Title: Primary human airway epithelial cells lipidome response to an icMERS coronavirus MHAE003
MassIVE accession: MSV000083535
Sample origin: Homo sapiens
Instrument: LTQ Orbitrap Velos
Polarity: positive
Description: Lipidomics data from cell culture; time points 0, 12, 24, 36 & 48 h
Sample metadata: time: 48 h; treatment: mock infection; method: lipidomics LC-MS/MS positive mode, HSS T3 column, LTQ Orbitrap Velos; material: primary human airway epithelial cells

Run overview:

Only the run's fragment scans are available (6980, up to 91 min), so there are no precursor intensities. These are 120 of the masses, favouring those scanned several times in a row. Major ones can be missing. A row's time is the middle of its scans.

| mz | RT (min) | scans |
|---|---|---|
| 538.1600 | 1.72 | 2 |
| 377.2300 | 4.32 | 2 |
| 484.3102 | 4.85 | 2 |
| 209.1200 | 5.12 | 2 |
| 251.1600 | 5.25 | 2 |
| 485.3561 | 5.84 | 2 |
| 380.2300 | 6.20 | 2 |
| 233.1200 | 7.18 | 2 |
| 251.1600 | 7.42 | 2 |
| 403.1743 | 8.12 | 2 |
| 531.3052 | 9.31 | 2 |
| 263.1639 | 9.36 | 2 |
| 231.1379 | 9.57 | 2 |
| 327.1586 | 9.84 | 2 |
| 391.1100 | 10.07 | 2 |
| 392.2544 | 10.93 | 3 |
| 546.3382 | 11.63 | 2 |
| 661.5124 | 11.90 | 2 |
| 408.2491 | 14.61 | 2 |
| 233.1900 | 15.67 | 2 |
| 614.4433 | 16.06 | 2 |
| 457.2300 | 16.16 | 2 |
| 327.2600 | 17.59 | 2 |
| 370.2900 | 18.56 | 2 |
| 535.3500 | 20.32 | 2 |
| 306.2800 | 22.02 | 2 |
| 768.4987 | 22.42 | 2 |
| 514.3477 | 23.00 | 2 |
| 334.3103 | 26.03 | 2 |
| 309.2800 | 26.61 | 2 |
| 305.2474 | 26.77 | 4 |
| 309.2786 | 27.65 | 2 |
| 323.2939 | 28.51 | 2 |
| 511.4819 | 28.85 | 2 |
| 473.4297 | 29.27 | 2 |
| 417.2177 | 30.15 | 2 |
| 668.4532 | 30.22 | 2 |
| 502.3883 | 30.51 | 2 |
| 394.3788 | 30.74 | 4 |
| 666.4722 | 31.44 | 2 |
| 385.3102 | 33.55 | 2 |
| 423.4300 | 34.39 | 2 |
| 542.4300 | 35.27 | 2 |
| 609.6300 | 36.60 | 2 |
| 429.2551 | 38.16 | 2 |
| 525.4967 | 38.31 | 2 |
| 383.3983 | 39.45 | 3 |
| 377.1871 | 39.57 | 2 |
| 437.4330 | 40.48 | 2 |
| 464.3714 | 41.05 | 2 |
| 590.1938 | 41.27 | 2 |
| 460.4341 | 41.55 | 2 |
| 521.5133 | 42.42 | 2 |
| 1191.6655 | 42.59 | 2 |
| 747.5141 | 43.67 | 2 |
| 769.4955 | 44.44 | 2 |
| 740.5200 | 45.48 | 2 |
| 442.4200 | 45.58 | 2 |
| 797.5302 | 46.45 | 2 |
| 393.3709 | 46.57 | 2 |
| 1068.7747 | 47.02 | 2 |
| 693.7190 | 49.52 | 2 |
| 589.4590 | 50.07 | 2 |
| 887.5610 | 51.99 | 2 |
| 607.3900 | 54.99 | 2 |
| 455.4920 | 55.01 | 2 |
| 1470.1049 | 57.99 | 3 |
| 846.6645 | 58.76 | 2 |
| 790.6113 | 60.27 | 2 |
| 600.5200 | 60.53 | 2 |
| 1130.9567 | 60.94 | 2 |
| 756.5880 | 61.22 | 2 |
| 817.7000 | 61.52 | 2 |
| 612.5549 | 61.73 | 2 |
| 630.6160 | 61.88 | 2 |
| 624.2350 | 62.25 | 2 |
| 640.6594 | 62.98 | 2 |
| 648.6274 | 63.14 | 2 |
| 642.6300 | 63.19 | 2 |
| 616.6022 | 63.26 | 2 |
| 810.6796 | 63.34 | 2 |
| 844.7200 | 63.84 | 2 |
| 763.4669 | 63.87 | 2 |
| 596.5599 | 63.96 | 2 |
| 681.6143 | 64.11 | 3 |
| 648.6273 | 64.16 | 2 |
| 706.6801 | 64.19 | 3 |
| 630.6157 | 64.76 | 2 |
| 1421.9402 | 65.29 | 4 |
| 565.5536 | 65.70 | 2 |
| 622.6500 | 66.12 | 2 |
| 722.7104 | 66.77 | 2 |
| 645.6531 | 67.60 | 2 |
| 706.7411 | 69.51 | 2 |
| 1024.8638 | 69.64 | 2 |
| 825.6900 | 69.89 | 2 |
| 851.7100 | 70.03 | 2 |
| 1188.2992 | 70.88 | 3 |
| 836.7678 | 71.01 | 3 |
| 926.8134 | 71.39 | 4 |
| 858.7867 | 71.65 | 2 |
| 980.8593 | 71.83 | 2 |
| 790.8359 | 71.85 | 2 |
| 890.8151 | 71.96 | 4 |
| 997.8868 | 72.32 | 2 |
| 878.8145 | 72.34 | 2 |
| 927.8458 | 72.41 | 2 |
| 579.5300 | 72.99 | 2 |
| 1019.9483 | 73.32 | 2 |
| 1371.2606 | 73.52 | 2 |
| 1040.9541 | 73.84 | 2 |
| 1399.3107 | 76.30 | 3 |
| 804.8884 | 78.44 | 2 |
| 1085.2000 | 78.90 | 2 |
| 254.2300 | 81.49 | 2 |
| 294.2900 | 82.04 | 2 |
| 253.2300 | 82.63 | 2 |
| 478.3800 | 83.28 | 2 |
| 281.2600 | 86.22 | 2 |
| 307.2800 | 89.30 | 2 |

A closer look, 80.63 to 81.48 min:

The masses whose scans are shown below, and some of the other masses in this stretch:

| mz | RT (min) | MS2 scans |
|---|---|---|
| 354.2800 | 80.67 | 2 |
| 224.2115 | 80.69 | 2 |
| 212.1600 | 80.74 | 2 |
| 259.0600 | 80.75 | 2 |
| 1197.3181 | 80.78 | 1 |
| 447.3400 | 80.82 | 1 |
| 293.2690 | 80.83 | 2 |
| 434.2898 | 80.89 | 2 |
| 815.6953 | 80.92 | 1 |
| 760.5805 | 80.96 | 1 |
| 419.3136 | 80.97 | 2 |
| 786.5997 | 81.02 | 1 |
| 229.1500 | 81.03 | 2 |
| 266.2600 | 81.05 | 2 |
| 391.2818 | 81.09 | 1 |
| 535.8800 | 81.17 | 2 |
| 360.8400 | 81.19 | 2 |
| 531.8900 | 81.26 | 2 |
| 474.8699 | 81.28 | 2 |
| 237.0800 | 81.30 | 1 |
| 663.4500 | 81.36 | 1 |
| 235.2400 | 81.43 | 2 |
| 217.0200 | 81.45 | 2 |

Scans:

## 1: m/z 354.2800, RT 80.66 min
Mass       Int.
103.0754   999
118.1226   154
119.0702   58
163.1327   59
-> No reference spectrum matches. No confident formula. Low-mass fragments fit 163.1327 C8H19O3+, 119.0702 C5H11O3+, 118.1226 C6H16NO+.

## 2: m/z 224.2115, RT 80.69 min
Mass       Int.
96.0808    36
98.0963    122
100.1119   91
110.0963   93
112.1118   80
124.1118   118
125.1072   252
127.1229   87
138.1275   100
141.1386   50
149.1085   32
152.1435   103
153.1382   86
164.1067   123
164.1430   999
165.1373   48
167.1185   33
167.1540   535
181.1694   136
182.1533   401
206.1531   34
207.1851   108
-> Likely formula C13H25N3 ([M+H]+, ion C13H26N3+).
Fragment ions:
  98.0963 C6H12N+
  100.1119 C6H14N+
  110.0963 C7H12N+
  112.1118 C7H14N+
  124.1118 C8H14N+
  125.1072 C7H13N2+ (C6H13N lost)
  127.1229 C7H15N2+ (C6H11N lost)
  138.1275 C9H16N+ (C4H10N2 lost)
  141.1386 C8H17N2+ (C5H9N lost)
  152.1435 C10H18N+ (C3H8N2 lost)
  153.1382 C9H17N2+ (C4H9N lost)
  164.1430 C11H18N+ (C2H8N2 lost)
  165.1373 C10H17N2+ (C3H9N lost)
  167.1540 C10H19N2+ (C3H7N lost)
  181.1694 C11H21N2+ (C2H5N lost)
  207.1851 C13H23N2+ (NH3 lost)
Chance of each structure for C13H25N3 [M+H]+:
  CC(C)C1N2CC3(C)CN1CC(C)(C2)C3N 0.11
  none of these 0.89

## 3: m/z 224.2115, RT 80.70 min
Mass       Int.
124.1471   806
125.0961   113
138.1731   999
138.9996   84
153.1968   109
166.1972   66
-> The ion is C13H26N3+. This scan alone may not settle the call. Much of the strong signal is not assigned to this ion.

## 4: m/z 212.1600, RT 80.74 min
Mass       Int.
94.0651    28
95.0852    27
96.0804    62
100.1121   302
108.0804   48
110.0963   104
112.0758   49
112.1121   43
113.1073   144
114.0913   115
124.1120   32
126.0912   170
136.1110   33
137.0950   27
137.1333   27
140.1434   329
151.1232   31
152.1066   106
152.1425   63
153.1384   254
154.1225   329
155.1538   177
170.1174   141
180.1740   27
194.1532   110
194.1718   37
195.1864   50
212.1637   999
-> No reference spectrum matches. No confident formula. Low-mass fragments fit 137.1333 C10H17+.

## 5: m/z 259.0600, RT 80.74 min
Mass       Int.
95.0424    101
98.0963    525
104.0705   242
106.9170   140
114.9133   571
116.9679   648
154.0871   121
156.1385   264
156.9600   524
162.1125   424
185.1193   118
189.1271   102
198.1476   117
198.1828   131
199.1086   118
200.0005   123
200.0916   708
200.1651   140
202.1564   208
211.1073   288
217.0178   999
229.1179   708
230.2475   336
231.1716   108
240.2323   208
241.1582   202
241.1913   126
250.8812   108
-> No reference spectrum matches. No confident formula. Low-mass fragments fit 154.0871 C8H12NO2+, 104.0705 C4H10NO2+, 98.0963 C6H12N+.

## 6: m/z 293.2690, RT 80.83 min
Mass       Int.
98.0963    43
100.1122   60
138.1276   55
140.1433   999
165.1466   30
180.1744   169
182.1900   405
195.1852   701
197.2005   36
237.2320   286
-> Likely formula C17H32N4 ([M+H]+, ion C17H33N4+). This scan alone may not settle the call.
Fragment ions:
  98.0963 C6H12N+
  100.1122 C6H14N+
  138.1276 C9H16N+
  140.1433 C9H18N+
  180.1744 C12H22N+
  182.1900 C12H24N+
  195.1852 C12H23N2+ (C5H10N2 lost)
  237.2320 C15H29N2+ (C2H4N2 lost)

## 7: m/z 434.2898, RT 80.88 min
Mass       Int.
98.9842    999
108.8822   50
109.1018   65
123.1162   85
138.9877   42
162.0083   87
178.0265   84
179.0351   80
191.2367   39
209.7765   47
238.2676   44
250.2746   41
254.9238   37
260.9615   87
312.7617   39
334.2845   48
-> Best ion formula, uncertain: C25H40NO5+. This scan alone may not settle the call. Much of the strong signal is not assigned to this ion.

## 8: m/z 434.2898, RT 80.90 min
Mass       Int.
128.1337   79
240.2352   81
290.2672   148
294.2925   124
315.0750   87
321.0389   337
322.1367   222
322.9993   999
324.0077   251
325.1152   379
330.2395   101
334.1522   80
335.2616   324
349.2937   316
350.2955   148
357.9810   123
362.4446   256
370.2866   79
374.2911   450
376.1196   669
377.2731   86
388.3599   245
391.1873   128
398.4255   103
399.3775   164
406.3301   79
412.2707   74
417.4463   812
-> Best ion formula, uncertain: C25H40NO5+. This scan alone may not settle the call. Much of the strong signal is not assigned to this ion.

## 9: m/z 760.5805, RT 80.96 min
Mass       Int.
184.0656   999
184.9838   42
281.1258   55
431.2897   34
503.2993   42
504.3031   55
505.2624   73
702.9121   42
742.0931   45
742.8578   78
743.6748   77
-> Best ion formula, uncertain: C42H83NO8P+.
Fragment ions:
  184.9838 C3H6O7P+

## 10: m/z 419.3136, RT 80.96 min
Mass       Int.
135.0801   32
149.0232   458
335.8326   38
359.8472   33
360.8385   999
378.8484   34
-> Likely formula C26H42O4 ([M+H]+, ion C26H43O4+). Much of the strong signal is not assigned to this ion.

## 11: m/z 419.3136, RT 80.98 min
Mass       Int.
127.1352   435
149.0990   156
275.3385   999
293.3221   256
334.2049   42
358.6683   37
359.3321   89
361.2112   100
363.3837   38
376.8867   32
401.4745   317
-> Best ion formula, uncertain: C26H43O4+. This scan alone may not settle the call. Much of the strong signal is not assigned to this ion.

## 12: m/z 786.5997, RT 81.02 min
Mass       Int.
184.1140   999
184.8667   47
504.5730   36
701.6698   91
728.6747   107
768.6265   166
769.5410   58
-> Best ion formula, uncertain: C44H85NO8P+. Much of the strong signal is not assigned to this ion.

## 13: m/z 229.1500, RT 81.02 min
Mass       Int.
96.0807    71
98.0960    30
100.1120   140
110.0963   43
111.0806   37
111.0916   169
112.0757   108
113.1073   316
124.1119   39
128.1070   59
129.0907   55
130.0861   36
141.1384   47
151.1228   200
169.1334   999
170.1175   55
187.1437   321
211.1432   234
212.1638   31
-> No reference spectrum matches. No confident formula. Low-mass fragments fit 113.1073 C6H13N2+, 111.0916 C6H11N2+, 100.1120 C6H14N+, 96.0807 C6H10N+.

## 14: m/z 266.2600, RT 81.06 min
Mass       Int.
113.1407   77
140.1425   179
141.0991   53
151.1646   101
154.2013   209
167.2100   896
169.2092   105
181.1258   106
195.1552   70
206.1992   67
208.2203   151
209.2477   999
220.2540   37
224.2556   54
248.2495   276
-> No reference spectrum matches. No confident formula. Losses from the precursor: H2O to 248.2495. Low-mass fragments fit 140.1425 C9H18N+.

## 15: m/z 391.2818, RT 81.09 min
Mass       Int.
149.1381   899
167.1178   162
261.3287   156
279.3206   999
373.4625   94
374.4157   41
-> Best ion formula, uncertain: C24H39O4+. This scan alone may not settle the call. Much of the strong signal is not assigned to this ion.

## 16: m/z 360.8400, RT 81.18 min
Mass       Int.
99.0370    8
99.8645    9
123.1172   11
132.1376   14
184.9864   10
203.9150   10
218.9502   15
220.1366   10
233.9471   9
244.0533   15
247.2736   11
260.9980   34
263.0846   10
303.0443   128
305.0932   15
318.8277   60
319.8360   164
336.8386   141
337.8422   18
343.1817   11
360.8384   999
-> Reads as inorganic or metal-containing ion.

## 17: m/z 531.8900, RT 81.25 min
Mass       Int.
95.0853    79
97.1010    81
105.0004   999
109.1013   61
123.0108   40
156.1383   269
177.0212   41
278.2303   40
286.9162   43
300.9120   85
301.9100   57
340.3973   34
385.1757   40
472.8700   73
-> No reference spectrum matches. No confident formula. Low-mass fragments fit 109.1013 C8H13+, 97.1010 C7H13+, 95.0853 C7H11+.

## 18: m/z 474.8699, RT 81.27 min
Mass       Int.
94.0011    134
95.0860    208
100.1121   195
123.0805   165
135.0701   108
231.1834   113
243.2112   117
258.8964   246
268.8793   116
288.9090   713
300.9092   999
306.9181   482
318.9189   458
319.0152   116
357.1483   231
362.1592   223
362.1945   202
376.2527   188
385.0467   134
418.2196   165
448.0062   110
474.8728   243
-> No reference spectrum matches. No confident formula. Low-mass fragments fit 100.1121 C6H14N+, 95.0860 C7H11+.

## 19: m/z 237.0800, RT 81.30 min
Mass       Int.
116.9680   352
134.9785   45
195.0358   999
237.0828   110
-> Reads as inorganic or metal-containing ion.

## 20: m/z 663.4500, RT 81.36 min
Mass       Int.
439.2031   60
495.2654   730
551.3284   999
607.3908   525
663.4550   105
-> Likely Tris(2,4-di-tert-butylphenyl)phosphate, CC(C)(C)c1ccc(OP(=O)(Oc2ccc(C(C)(C)C)cc2C(C)(C)C)Oc2ccc(C(C)(C)C)cc2C(C)(C)C)c(C(C)(C)C)c1 (C42H63O4P, [M+H]+).
Fragment ions:
  439.2031 C26H32O4P+
  495.2654 C30H40O4P+
  551.3284 C34H48O4P+
  607.3908 C38H56O4P+ (C4H8 lost)
  663.4550 precursor
Chance of each structure for C42H63O4P [M+H]+:
  Tris(2,4-di-tert-butylphenyl)phosphate, CC(C)(C)c1ccc(OP(=O)(Oc2ccc(C(C)(C)C)cc2C(C)(C)C)Oc2ccc(C(C)(C)C)cc2C(C)(C)C)c(C(C)(C)C)c1 0.80
  tris(3,5-ditert-butylphenyl) phosphate, CC(C)(C)c1cc(OP(=O)(Oc2cc(C(C)(C)C)cc(C(C)(C)C)c2)Oc2cc(C(C)(C)C)cc(C(C)(C)C)c2)cc(C(C)(C)C)c1 0.04
  none of these 0.16

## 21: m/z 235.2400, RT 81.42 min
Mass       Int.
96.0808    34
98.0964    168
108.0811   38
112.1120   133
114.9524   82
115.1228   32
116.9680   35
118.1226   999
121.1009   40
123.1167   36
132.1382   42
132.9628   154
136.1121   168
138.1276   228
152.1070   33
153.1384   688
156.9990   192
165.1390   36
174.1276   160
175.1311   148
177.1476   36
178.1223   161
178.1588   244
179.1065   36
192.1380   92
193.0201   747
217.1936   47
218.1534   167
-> Possibly a dimer of the ion at 118.1226. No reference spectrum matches. No confident formula.

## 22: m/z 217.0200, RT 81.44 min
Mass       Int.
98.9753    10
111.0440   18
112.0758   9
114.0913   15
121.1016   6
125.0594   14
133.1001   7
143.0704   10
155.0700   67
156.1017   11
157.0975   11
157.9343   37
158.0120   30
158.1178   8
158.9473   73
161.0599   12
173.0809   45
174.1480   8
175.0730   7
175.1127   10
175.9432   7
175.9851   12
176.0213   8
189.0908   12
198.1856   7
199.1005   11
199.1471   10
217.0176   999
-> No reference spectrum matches. No confident formula.

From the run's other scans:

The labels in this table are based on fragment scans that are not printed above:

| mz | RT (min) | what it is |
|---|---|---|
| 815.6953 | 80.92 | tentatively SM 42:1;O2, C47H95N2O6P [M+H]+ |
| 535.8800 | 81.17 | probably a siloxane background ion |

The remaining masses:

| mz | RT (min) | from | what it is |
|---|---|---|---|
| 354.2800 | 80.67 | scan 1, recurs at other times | unlabelled (perhaps background, or a peak's tail) |
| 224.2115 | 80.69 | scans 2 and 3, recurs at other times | probably C13H25N3 [M+H]+ (perhaps background, or a peak's tail) |
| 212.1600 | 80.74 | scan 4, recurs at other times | unlabelled (perhaps background, or a peak's tail) |
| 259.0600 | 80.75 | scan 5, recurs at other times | unlabelled (perhaps background, or a peak's tail) |
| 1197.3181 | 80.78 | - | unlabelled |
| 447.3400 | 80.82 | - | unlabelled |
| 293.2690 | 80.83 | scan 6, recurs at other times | probably C17H32N4 [M+H]+ (perhaps background, or a peak's tail) |
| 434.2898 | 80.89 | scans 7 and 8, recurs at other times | tentatively C25H40NO5+ (the spectrum may be mixed) (perhaps background, or a peak's tail) |
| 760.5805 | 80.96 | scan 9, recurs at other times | tentatively C42H83NO8P+ (perhaps background, or a peak's tail) |
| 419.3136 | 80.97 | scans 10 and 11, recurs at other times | probably C26H42O4 [M+H]+ (the spectrum may be mixed) (perhaps background, or a peak's tail) |
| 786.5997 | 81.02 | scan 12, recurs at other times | tentatively C44H85NO8P+ (the spectrum may be mixed) (perhaps background, or a peak's tail) |
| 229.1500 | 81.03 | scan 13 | unlabelled |
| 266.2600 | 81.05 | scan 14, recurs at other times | unlabelled (perhaps background, or a peak's tail) |
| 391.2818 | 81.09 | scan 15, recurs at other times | tentatively C24H39O4+ (the spectrum may be mixed) (perhaps background, or a peak's tail) |
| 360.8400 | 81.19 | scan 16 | probably an inorganic or metal-containing ion |
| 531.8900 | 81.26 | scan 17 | unlabelled |
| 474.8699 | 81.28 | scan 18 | unlabelled |
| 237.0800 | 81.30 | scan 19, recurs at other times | probably an inorganic or metal-containing ion (perhaps background, or a peak's tail) |
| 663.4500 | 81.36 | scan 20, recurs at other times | likely Tris(2,4-di-tert-butylphenyl)phosphate, C42H63O4P [M+H]+, usually a lab contaminant (perhaps background, or a peak's tail) |
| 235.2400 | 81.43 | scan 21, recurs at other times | unlabelled (perhaps background, or a peak's tail) |
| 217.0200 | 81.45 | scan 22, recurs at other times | unlabelled (perhaps background, or a peak's tail) |